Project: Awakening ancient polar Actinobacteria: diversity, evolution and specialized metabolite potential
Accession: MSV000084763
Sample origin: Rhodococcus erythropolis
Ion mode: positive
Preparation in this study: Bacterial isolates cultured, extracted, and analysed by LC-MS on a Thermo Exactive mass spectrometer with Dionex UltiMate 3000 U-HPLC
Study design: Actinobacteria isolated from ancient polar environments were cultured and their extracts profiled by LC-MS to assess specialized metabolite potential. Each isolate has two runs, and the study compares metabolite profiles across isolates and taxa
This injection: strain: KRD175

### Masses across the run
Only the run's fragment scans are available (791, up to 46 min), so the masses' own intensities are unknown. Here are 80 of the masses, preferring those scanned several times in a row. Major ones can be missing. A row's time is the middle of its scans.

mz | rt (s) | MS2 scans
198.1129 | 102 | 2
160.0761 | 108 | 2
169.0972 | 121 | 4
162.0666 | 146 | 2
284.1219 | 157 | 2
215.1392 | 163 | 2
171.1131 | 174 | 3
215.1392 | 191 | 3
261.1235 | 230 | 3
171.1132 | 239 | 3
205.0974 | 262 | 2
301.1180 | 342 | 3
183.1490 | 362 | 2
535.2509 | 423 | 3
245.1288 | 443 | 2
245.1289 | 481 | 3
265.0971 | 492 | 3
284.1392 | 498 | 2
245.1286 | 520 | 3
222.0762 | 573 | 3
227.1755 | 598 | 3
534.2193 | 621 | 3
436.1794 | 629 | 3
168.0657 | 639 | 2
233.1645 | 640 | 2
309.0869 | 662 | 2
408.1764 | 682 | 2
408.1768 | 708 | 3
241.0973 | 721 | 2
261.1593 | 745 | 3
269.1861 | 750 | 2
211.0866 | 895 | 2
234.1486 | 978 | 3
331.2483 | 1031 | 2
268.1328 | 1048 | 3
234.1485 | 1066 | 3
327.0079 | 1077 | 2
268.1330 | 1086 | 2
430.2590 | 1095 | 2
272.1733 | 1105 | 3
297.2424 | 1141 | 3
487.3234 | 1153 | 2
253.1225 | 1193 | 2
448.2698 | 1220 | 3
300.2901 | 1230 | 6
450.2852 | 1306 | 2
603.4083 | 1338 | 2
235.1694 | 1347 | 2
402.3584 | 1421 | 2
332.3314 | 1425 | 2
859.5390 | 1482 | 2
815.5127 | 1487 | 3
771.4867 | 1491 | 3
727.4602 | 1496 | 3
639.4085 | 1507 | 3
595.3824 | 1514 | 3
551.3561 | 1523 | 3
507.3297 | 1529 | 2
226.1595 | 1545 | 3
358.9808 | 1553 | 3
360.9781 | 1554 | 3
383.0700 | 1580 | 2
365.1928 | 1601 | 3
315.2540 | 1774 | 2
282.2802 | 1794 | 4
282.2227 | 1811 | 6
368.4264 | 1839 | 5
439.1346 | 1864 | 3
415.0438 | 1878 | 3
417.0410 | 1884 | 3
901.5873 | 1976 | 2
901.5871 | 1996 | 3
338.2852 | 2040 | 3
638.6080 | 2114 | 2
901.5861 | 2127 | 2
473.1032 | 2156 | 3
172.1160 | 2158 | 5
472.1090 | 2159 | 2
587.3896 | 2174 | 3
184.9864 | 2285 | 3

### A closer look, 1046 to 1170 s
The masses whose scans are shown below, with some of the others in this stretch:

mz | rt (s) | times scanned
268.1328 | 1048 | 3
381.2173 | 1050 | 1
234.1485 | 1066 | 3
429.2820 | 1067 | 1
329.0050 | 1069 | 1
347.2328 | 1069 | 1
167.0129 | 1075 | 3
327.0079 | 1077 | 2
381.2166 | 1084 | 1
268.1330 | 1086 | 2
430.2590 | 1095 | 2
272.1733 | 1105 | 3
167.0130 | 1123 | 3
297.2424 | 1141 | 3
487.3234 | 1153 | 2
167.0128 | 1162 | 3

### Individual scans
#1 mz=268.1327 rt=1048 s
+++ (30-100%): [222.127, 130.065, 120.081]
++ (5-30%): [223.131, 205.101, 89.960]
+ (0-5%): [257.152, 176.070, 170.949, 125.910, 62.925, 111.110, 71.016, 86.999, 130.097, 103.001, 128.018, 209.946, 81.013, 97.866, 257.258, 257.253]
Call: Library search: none. No confident formula. Mass differences fit CH2O2 to 222.127.

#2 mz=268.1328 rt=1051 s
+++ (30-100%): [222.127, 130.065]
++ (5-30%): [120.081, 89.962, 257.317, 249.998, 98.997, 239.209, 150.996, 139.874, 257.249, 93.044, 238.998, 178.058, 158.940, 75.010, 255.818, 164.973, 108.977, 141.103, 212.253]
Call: Ion formula probably C17H18NO2+. A better scan would help confirm this.
Peak formulas, by exact mass: 120.081 C8H10N+ (C9H8O2 lost); 130.065 C9H8N+ (C8H10O2 lost); 222.127 C16H16N+ (CH2O2 lost)
Structure candidates for C17H17NO2 [M+H]+, most likely first: 2-(1,3-dihydroisoindol-2-yl)-3-phenylpropanoic acid, O=C(O)C(Cc1ccccc1)N1Cc2ccccc2C1, p=12%; 1-benzyl-1,2,3,4-tetrahydroisoquinoline-3-carboxylic acid, O=C(O)C1Cc2ccccc2C(Cc2ccccc2)N1, p=4%; not listed, p=84%

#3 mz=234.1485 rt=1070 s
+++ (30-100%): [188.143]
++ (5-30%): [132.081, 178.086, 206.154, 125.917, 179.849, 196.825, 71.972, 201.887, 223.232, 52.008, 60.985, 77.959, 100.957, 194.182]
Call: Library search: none. No confident formula. Mass differences fit CO to 206.154, CH2O2 to 188.143, C4H8 to 178.086.

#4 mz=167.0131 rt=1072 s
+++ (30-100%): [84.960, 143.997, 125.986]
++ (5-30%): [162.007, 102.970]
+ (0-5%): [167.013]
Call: Reads as inorganic or metal-containing ion.

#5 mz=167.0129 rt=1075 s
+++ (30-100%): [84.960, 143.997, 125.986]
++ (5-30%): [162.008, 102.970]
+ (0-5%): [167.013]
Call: Reads as inorganic or metal-containing ion.

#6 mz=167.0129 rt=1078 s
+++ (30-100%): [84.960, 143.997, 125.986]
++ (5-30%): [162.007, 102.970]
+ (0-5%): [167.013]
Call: Reads as inorganic or metal-containing ion.

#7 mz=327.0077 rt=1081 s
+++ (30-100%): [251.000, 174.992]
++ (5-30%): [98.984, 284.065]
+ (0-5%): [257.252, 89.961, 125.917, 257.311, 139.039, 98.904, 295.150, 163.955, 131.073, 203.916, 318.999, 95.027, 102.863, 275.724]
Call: Likely formula C9H18Cl3O4P ([M+H]+, ion C9H19Cl3O4P+).

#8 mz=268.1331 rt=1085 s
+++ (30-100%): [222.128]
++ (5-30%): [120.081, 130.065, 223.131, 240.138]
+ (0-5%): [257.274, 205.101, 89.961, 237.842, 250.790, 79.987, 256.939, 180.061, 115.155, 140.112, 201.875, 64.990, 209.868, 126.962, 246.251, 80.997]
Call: Ion formula probably C17H18NO2+. A better scan would help confirm this.
Peak formulas, by exact mass: 120.081 C8H10N+ (C9H8O2 lost); 130.065 C9H8N+ (C8H10O2 lost); 205.101 C16H13+ (CH5NO2 lost); 222.128 C16H16N+ (CH2O2 lost); 240.138 C16H18NO+ (CO lost)

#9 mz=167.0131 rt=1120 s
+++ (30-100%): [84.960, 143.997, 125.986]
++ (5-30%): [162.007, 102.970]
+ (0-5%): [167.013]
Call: Reads as inorganic or metal-containing ion.

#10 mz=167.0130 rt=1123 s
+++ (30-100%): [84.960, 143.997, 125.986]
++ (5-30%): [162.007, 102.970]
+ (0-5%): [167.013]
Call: Reads as inorganic or metal-containing ion.

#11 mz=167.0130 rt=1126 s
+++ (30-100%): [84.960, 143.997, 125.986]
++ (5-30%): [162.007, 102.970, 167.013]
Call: Reads as inorganic or metal-containing ion.

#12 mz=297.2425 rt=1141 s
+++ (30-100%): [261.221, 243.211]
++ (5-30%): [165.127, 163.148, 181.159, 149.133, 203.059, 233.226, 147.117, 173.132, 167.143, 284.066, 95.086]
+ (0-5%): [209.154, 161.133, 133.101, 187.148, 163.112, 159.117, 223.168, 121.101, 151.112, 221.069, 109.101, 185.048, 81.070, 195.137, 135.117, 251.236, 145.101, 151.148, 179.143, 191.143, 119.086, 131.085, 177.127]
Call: Likely formula C18H32O3 ([M+H]+, ion C18H33O3+).
Peak formulas, by exact mass: 95.086 C7H11+; 121.101 C9H13+ (C9H20O3 lost); 133.101 C10H13+; 147.117 C11H15+; 149.133 C11H17+ (C7H16O3 lost); 159.117 C12H15+; 161.133 C12H17+; 163.112 C11H15O+; 163.148 C12H19+ (C6H14O3 lost); 165.127 C11H17O+ (C7H16O2 lost); 167.143 C11H19O+ (C7H14O2 lost); 181.159 C12H21O+ (C6H12O2 lost); 209.154 C13H21O2+ (C5H12O lost); 243.211 C18H27+ (3 H2O lost); 261.221 C18H29O+ (2 H2O lost)

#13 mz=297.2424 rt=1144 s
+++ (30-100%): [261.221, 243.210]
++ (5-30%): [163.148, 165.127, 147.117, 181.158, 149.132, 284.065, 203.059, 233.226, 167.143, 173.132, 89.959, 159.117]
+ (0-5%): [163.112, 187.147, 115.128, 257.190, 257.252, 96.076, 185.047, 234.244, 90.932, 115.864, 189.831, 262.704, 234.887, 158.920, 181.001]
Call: Likely formula C18H32O3 ([M+H]+, ion C18H33O3+).
Peak formulas, by exact mass: 147.117 C11H15+; 149.132 C11H17+ (C7H16O3 lost); 159.117 C12H15+; 163.112 C11H15O+; 163.148 C12H19+ (C6H14O3 lost); 165.127 C11H17O+ (C7H16O2 lost); 167.143 C11H19O+ (C7H14O2 lost); 181.158 C12H21O+ (C6H12O2 lost); 233.226 C17H29+ (CH2O2 + H2O lost); 243.210 C18H27+ (3 H2O lost); 261.221 C18H29O+ (2 H2O lost)

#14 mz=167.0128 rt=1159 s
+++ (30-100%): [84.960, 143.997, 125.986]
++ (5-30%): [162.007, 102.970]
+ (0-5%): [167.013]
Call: Reads as inorganic or metal-containing ion.

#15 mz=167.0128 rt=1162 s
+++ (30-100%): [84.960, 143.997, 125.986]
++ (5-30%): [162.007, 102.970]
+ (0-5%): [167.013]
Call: Reads as inorganic or metal-containing ion.

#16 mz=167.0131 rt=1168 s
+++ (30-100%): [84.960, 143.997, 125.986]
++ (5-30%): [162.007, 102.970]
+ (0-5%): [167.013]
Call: Reads as inorganic or metal-containing ion.

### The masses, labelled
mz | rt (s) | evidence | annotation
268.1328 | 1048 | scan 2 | tentatively C17H18NO2+
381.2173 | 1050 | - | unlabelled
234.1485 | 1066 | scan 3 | unlabelled
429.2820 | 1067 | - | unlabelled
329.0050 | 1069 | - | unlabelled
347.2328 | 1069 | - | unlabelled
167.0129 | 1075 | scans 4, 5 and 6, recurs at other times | probably an inorganic or metal-containing ion (perhaps background, or a peak's tail)
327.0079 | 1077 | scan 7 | probably C9H18Cl3O4P [M+H]+
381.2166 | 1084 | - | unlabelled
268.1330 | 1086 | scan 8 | tentatively C17H18NO2+
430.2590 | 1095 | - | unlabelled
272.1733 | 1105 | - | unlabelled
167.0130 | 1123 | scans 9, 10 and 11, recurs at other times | probably an inorganic or metal-containing ion (perhaps background, or a peak's tail)
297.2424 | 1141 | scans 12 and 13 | probably C18H32O3 [M+H]+
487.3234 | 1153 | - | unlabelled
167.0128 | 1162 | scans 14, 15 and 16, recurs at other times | probably an inorganic or metal-containing ion (perhaps background, or a peak's tail)